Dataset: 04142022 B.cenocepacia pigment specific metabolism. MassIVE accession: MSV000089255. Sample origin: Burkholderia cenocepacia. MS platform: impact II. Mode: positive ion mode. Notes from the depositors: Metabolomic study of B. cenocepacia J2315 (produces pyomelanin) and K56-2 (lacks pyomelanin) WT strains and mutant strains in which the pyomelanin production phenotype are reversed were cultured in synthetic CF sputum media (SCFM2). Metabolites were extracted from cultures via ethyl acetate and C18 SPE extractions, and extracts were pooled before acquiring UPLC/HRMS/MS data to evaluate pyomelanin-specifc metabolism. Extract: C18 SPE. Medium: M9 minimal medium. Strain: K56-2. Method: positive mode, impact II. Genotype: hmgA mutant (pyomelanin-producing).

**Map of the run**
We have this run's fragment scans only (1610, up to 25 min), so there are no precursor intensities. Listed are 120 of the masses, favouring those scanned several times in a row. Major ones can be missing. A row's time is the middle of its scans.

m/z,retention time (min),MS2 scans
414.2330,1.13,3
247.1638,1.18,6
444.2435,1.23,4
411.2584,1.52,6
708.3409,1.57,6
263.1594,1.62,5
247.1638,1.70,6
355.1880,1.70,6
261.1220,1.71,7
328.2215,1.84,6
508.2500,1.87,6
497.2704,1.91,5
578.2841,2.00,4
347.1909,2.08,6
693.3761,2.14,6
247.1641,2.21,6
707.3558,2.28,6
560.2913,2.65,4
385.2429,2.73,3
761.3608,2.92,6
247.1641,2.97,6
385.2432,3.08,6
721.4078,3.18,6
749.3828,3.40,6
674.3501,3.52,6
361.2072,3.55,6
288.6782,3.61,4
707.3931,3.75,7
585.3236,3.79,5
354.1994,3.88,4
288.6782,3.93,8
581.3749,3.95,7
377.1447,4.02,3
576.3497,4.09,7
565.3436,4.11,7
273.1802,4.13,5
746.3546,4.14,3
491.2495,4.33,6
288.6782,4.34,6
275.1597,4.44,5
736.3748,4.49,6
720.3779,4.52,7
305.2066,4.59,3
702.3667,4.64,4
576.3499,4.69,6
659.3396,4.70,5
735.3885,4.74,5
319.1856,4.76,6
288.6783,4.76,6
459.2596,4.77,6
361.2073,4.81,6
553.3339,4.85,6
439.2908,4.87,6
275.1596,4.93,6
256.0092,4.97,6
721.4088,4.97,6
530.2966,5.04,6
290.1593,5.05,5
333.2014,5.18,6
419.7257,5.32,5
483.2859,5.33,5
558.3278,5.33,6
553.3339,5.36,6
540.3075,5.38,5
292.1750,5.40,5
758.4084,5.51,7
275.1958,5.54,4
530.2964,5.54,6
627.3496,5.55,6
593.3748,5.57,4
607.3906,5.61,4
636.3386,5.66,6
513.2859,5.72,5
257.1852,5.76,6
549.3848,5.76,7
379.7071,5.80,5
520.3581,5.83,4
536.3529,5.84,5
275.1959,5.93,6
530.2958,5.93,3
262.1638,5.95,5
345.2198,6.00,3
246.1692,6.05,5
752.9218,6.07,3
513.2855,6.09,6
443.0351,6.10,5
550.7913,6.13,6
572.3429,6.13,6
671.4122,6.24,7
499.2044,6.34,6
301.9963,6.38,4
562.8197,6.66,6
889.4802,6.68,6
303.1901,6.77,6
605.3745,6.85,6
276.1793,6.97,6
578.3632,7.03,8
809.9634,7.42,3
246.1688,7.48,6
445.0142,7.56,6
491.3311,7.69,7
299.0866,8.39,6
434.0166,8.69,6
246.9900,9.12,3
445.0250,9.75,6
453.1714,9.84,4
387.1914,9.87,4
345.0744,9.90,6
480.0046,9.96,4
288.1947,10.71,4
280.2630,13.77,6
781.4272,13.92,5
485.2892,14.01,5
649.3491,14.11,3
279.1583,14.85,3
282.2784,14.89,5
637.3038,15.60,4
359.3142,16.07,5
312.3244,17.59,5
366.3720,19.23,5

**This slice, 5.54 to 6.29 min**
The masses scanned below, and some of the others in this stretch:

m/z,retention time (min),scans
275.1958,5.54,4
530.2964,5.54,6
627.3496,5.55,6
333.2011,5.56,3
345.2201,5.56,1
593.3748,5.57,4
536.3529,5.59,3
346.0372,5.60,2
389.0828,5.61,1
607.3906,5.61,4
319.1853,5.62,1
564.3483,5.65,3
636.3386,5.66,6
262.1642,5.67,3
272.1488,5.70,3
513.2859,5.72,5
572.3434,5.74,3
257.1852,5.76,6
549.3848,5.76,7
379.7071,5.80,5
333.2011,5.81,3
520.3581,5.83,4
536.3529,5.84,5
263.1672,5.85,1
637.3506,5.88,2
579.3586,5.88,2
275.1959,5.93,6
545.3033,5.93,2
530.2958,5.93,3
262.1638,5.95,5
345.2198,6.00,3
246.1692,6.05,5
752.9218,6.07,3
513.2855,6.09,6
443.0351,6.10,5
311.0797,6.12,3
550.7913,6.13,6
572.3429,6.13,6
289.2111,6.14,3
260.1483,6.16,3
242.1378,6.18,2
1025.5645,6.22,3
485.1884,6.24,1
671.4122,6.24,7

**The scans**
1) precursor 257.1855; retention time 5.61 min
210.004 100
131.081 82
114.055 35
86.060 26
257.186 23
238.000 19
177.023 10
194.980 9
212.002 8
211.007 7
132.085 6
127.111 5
Ion formula probably C13H25N2O3+. Confidence 0.65.
Peaks:
- 86.060 C4H8NO+
- 114.055 C5H8NO2+
- 127.111 C8H15O+
- 131.081 C5H11N2O2+
- 257.186 precursor

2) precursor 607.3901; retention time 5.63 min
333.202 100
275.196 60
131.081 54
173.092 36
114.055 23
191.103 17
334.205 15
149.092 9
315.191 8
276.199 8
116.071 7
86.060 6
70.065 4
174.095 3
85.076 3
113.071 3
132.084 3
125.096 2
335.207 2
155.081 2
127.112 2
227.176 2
Ion formula probably C28H55N4O10+. Confidence 0.51.
Peaks:
- 86.060 C4H8NO+
- 114.055 C5H8NO2+
- 116.071 C5H10NO2+
- 131.081 C5H11N2O2+
- 149.092 C5H13N2O3+
- 173.092 C7H13N2O3+
- 191.103 C7H15N2O4+
- 275.196 C13H27N2O4+
- 315.191 C15H27N2O5+
- 333.202 C15H29N2O6+

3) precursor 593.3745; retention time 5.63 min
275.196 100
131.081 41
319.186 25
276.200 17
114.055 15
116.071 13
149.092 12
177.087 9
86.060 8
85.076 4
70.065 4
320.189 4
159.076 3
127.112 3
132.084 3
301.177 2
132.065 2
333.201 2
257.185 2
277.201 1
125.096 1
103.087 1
By mass alone: 149.092 C5H13N2O3+, 131.081 C5H11N2O2+, 116.071 C5H10NO2+, 114.055 C5H8NO2+, 86.060 C4H8NO+. Formula: undetermined. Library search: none.

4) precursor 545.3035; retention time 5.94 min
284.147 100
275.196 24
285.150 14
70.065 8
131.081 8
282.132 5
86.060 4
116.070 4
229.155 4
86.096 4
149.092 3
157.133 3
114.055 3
C24H46N2NaO10+; most likely C12H23NO5 as [2M+Na]+. No structure assigned. This ion alone may not settle the call. Confidence 0.91.
Peaks:
- 70.065 C4H8N+
- 86.060 C4H8NO+
- 131.081 C5H11N2O2+
- 275.196 C13H27N2O4+
- 282.132 C12H21NNaO5+
- 284.147 C12H23NNaO5+

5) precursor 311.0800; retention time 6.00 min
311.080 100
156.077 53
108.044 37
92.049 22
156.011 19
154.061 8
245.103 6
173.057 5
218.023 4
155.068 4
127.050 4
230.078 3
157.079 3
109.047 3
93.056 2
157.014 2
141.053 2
Likely Sulfadimethoxine, COc1cc(NS(=O)(=O)c2ccc(N)cc2)nc(OC)n1 (C12H14N4O4S, [M+H]+). Confidence 0.79. Class: Benzene and substituted derivatives.
Peaks:
- 92.049 C6H6N+ (*c1ccc(N)cc1)
- 108.044 C6H6NO+
- 127.050 C5H7N2O2+
- 154.061 C6H8N3O2+ (*Nc1cc(OC)nc(OC)n1)
- 156.011 C6H6NO2S+ (*S(=O)(=O)c1ccc(N)cc1)
- 156.077 C6H10N3O2+ (*Nc1cc(OC)nc(OC)n1)
- 218.023 C6H8N3O4S+ (*S(=O)(=O)Nc1cc(OC)nc(OC)n1)
- 245.103 C12H13N4O2+ loss of H2O2S
- 311.080 precursor
Candidates for C12H14N4O4S [M+H]+, with the chance of each:
- Sulfadimethoxine, COc1cc(NS(=O)(=O)c2ccc(N)cc2)nc(OC)n1, p=0.79
- sulphamoprine, COc1cc(OC)nc(NS(=O)(=O)c2ccc(N)cc2)n1, p=0.09
- Sulfadoxine, COc1ncnc(NS(=O)(=O)c2ccc(N)cc2)c1OC, p=0.05
- not listed, p=0.07

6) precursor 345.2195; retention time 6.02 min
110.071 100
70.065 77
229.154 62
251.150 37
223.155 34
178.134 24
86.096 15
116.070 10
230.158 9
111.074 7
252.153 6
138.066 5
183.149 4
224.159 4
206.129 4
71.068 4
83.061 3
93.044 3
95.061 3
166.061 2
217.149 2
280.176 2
By mass alone: 116.070 C5H10NO2+, 110.071 C5H8N3+, 86.096 C5H12N+, 70.065 C4H8N+. Formula: undetermined. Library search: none.

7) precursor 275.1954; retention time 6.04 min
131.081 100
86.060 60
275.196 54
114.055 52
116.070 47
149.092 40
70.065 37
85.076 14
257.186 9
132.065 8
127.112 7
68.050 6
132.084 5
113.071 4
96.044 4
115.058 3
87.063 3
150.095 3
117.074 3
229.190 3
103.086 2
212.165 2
The ion is C13H27N2O4+. Confidence 1.00. Class: Carboxylic acids and derivatives.
Peaks:
- 68.050 C4H6N+
- 70.065 C4H8N+
- 85.076 C4H9N2+
- 86.060 C4H8NO+
- 113.071 C5H9N2O+
- 114.055 C5H8NO2+
- 116.070 C5H10NO2+
- 127.112 C8H15O+
- 131.081 C5H11N2O2+
- 132.065 C5H10NO3+
- 149.092 C5H13N2O3+
- 257.186 C13H25N2O3+ loss of H2O
- 275.196 precursor

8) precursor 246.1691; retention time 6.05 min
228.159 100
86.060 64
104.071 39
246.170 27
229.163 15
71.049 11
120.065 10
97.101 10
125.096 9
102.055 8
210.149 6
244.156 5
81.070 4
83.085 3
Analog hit: 3-hydroxylauroyl GABA | CCCCCCCCCC(O)CC(=O)NCCCC(=O)O | [M+H]+ | delta -56.0626 | -C4H8. 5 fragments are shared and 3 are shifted. That gives C12H23NO4 ([M+H]+). The formula is firmer than the structure.
Peaks:
- 81.070 C6H9+
- 83.085 C6H11+
- 86.060 C4H8NO+
- 97.101 C7H13+
- 104.071 C4H10NO2+
- 125.096 C8H13O+
- 210.149 C12H20NO2+ loss of 2 H2O
- 228.159 C12H22NO3+ loss of H2O
- 246.170 precursor

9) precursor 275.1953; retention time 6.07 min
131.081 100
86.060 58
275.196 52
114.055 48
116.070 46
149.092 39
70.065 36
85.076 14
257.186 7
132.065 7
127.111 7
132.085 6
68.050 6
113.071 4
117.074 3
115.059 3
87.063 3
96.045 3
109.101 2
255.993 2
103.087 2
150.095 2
The ion is C13H27N2O4+. Confidence 1.00. Class: Carboxylic acids and derivatives.
Peaks:
- 68.050 C4H6N+
- 70.065 C4H8N+
- 85.076 C4H9N2+
- 86.060 C4H8NO+
- 114.055 C5H8NO2+
- 116.070 C5H10NO2+
- 127.111 C8H15O+
- 131.081 C5H11N2O2+
- 132.065 C5H10NO3+
- 149.092 C5H13N2O3+
- 257.186 C13H25N2O3+ loss of H2O
- 275.196 precursor

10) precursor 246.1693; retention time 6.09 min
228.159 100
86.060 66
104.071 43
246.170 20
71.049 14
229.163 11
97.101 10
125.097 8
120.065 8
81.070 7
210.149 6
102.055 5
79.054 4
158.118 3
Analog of 3-hydroxylauroyl GABA (CCCCCCCCCC(O)CC(=O)NCCCC(=O)O); mass difference -56.0626, -C4H8. (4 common, 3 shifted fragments) So [M+H]+ of C12H23NO4. The formula is firmer than the structure.
Peaks:
- 81.070 C6H9+
- 86.060 C4H8NO+
- 97.101 C7H13+
- 104.071 C4H10NO2+
- 125.097 C8H13O+
- 210.149 C12H20NO2+ loss of 2 H2O
- 228.159 C12H22NO3+ loss of H2O
- 246.170 precursor

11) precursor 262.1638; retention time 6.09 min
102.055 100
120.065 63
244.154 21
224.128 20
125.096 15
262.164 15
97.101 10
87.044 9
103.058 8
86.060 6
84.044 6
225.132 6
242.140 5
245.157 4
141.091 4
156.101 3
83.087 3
Elutes with scan 4, and the two masses fit one molecule, C12H23NO5, as [2M+Na]+ there and [M+H]+ here. The ion is then C12H24NO5+.
Peaks:
- 84.044 C4H6NO+
- 86.060 C4H8NO+
- 87.044 C4H7O2+
- 97.101 C7H13+
- 102.055 C4H8NO2+
- 120.065 C4H10NO3+
- 125.096 C8H13O+
- 244.154 C12H22NO4+ loss of H2O
- 262.164 precursor

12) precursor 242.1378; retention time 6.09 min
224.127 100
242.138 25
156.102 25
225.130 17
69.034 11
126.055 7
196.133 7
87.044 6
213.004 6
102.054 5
The ion is C12H20NO4+. Confidence 1.00.
Peaks:
- 69.034 C4H5O+
- 87.044 C4H7O2+
- 102.054 C4H8NO2+
- 126.055 C6H8NO2+
- 156.102 C8H14NO2+ loss of C4H6O2
- 196.133 C11H18NO2+ loss of CH2O2
- 224.127 C12H18NO3+ loss of H2O
- 242.138 precursor

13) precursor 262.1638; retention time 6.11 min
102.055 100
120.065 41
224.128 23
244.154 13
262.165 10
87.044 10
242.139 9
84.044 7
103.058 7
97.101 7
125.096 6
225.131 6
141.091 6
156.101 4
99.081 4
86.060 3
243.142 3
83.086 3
Appears at about the same time as scan 4, and the two masses fit one molecule, C12H23NO5, as [2M+Na]+ there and [M+H]+ here. The ion is then C12H24NO5+.
Peaks:
- 84.044 C4H6NO+
- 87.044 C4H7O2+
- 97.101 C7H13+
- 102.055 C4H8NO2+
- 120.065 C4H10NO3+
- 125.096 C8H13O+
- 141.091 C8H13O2+
- 156.101 C8H14NO2+
- 244.154 C12H22NO4+ loss of H2O
- 262.165 precursor

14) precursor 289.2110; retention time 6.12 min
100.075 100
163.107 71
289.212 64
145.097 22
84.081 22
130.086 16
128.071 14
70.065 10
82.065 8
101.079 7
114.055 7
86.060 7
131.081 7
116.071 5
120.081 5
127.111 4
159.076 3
C14H29N2O4+; most likely C14H28N2O4 as [M+H]+. No structure assigned. Confidence 0.99. Class: Carboxylic acids and derivatives.
Peaks:
- 70.065 C4H8N+
- 82.065 C5H8N+
- 84.081 C5H10N+
- 86.060 C4H8NO+
- 100.075 C5H10NO+
- 114.055 C5H8NO2+
- 116.071 C5H10NO2+
- 120.081 C8H10N+
- 127.111 C8H15O+
- 128.071 C6H10NO2+
- 130.086 C6H12NO2+
- 131.081 C5H11N2O2+
- 145.097 C6H13N2O2+
- 163.107 C6H15N2O3+
- 289.212 precursor

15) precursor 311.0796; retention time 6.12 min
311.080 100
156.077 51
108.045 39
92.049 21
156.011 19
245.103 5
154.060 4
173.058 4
Sulfadimethoxine, C12H14N4O4S, [M+H]+, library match (level 2). SMILES COc1cc(NS(=O)(=O)c2ccc(N)cc2)nc(OC)n1 Ambiguous: Sulfadoxine (COc1ncnc(NS(=O)(=O)c2ccc(N)cc2)c1OC) fits too.
Peaks:
- 92.049 C6H6N+
- 108.045 C6H6NO+
- 154.060 C6H8N3O2+
- 156.011 C6H6NO2S+
- 156.077 C6H10N3O2+
- 245.103 C12H13N4O2+ loss of H2O2S
- 311.080 precursor

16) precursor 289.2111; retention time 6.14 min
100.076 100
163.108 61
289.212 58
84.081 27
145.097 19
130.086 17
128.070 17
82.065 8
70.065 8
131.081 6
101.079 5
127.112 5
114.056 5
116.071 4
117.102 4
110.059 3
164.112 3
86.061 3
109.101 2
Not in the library, but it fragments like Lys-C8:0 (CCCCCCCC(=O)NC(CCCCN)C(=O)O) offset by +15.9949 = +O. (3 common, 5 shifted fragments) Ion C14H29N2O4+, neutral C14H28N2O4. The link is tentative.
Peaks:
- 84.081 C5H10N+
- 100.076 C5H10NO+
- 109.101 C8H13+
- 127.112 C8H15O+
- 128.070 C6H10NO2+
- 130.086 C6H12NO2+
- 145.097 C6H13N2O2+
- 163.108 C6H15N2O3+
- 289.212 precursor

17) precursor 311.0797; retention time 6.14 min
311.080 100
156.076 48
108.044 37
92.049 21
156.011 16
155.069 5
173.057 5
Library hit: Sulfadimethoxine; C12H14N4O4S; [M+H]+; COc1cc(NS(=O)(=O)c2ccc(N)cc2)nc(OC)n1. The isomer Sulfadoxine (COc1ncnc(NS(=O)(=O)c2ccc(N)cc2)c1OC) fits about as well.
Peaks:
- 92.049 C6H6N+
- 108.044 C6H6NO+
- 155.069 C6H9N3O2+•
- 156.011 C6H6NO2S+
- 156.076 C6H10N3O2+
- 311.080 precursor

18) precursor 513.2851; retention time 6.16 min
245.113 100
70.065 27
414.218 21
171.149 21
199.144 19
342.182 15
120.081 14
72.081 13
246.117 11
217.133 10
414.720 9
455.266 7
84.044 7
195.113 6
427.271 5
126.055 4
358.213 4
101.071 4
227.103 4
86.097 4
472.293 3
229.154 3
By mass alone: 171.149 C9H19N2O+, 120.081 C8H10N+, 84.044 C4H6NO+, 72.081 C4H10N+, 70.065 C4H8N+. Formula: undetermined. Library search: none.

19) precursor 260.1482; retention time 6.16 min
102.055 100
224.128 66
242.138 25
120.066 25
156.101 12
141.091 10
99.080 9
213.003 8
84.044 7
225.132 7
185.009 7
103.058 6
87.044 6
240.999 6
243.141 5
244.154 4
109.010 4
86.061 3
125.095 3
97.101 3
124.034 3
C12H22NO5+; most likely C12H21NO5 as [M+H]+. No structure assigned. Confidence 0.99.
Peaks:
- 84.044 C4H6NO+
- 87.044 C4H7O2+
- 99.080 C6H11O+
- 102.055 C4H8NO2+
- 120.066 C4H10NO3+
- 141.091 C8H13O2+
- 156.101 C8H14NO2+
- 224.128 C12H18NO3+ loss of 2 H2O
- 242.138 C12H20NO4+ loss of H2O

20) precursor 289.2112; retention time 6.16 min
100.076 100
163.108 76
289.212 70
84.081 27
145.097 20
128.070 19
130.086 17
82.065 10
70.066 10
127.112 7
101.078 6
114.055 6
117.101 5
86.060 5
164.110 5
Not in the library, but it fragments like Lys-C8:0 (CCCCCCCC(=O)NC(CCCCN)C(=O)O) offset by +15.9949 = +O. 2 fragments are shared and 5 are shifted. That gives C14H28N2O4 ([M+H]+). Treat the relationship as a lead only.
Peaks:
- 84.081 C5H10N+
- 100.076 C5H10NO+
- 127.112 C8H15O+
- 128.070 C6H10NO2+
- 130.086 C6H12NO2+
- 145.097 C6H13N2O2+
- 163.108 C6H15N2O3+
- 289.212 precursor

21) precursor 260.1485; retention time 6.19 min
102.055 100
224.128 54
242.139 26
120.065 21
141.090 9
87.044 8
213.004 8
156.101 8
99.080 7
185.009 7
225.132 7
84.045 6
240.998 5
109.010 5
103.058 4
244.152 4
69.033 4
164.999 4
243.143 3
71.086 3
C12H22NO5+; most likely C12H21NO5 as [M+H]+. No structure assigned. Confidence 0.99.
Peaks:
- 84.045 C4H6NO+
- 87.044 C4H7O2+
- 99.080 C6H11O+
- 102.055 C4H8NO2+
- 120.065 C4H10NO3+
- 141.090 C8H13O2+
- 156.101 C8H14NO2+
- 224.128 C12H18NO3+ loss of 2 H2O
- 242.139 C12H20NO4+ loss of H2O

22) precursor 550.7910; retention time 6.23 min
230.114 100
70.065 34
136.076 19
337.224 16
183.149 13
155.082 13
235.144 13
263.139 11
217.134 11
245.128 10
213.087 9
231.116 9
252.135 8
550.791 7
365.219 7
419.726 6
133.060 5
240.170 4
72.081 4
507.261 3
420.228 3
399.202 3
By mass alone: 155.082 C7H11N2O2+, 136.076 C8H10NO+, 70.065 C4H8N+. Formula: undetermined. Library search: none.

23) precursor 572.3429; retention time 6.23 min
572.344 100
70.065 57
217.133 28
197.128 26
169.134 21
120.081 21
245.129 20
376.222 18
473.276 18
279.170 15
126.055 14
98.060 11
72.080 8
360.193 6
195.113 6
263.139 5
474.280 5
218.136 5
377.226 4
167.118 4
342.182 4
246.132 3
Tentatively CC(C)CC(NC(=O)C(Cc1ccccc1)NC(=O)C1CCCN1C(=O)C1CCCN1C(=O)C(N)C(C)C)C(=O)O or a related isomer (C30H45N5O6, [M+H]+). Confidence 0.62. Class: Polypeptides.
Peaks:
- 70.065 C4H8N+
- 72.080 C4H10N+
- 98.060 C5H8NO+
- 120.081 C8H10N+
- 126.055 C6H8NO2+
- 167.118 C9H15N2O+
- 169.134 C9H17N2O+
- 195.113 C10H15N2O2+
- 197.128 C10H17N2O2+
- 217.133 C13H17N2O+
- 245.129 C14H17N2O2+
- 263.139 C14H19N2O3+
- 279.170 C15H23N2O3+
- 342.182 C19H24N3O3+
- 360.193 C21H28O5+•
- 376.222 C20H30N3O4+
- 473.276 C25H37N4O5+ loss of C5H9NO
- 572.344 precursor

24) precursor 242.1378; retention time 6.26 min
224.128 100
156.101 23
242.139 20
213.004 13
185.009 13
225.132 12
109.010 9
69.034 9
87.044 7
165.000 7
Elutes with scan 19, and the two masses fit one molecule, C12H21NO5, as [M+H]+ there and [M+H-H2O]+ here. That would make the ion C12H20NO4+.
Peaks:
- 69.034 C4H5O+
- 87.044 C4H7O2+
- 156.101 C8H14NO2+ loss of C4H6O2
- 224.128 C12H18NO3+ loss of H2O
- 242.139 precursor

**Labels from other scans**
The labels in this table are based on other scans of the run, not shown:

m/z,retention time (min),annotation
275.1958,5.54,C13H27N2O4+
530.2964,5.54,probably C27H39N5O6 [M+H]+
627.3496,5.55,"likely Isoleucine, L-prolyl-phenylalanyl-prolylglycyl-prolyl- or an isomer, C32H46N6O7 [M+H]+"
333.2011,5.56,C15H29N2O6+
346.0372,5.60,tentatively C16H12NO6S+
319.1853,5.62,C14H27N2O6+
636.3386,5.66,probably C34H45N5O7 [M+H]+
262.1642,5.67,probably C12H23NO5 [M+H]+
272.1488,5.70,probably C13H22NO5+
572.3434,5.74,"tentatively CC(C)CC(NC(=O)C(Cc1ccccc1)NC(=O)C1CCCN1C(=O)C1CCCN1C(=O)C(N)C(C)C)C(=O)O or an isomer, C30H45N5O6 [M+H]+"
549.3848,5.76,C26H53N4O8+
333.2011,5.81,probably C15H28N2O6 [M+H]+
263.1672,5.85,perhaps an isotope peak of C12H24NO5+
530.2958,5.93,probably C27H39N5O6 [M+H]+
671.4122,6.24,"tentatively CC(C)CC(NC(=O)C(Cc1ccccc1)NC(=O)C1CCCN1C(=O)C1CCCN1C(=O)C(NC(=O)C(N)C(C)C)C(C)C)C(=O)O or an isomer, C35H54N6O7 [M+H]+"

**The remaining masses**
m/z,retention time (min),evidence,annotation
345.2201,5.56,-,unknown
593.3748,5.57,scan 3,unknown
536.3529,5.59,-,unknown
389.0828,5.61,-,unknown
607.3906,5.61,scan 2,tentatively C28H55N4O10+
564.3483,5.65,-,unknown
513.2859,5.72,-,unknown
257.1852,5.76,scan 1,tentatively C13H25N2O3+
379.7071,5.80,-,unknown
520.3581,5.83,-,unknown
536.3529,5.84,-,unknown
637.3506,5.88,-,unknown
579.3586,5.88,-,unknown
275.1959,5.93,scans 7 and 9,C13H27N2O4+
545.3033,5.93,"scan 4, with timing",probably [2M+Na]+ of the molecule that gives 262.1638 (C12H23NO5)
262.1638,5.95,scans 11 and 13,probably C12H23NO5 [M+H]+
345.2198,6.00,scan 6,unknown
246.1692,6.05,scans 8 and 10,probably C12H23NO4 [M+H]+
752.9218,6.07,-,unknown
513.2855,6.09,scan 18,unknown
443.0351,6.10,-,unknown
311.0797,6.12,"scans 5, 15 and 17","likely Sulfadimethoxine, C12H14N4O4S [M+H]+, often an added standard"
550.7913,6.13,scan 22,unknown
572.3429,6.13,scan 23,"tentatively CC(C)CC(NC(=O)C(Cc1ccccc1)NC(=O)C1CCCN1C(=O)C1CCCN1C(=O)C(N)C(C)C)C(=O)O or an isomer, C30H45N5O6 [M+H]+"
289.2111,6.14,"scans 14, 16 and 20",probably C14H28N2O4 [M+H]+
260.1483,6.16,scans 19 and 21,probably C12H21NO5 [M+H]+
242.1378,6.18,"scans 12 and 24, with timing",probably [M+H-H2O]+ of the molecule that gives 260.1483 (C12H21NO5)
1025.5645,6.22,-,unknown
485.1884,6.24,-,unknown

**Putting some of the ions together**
- At 5.95 min, 2 masses probably come from one molecule, C12H23NO5: 262.1638 [M+H]+ and 545.3033 [2M+Na]+.
- At 6.16 min, 2 masses probably come from one molecule, C12H21NO5: 260.1483 [M+H]+ and 242.1378 [M+H-H2O]+.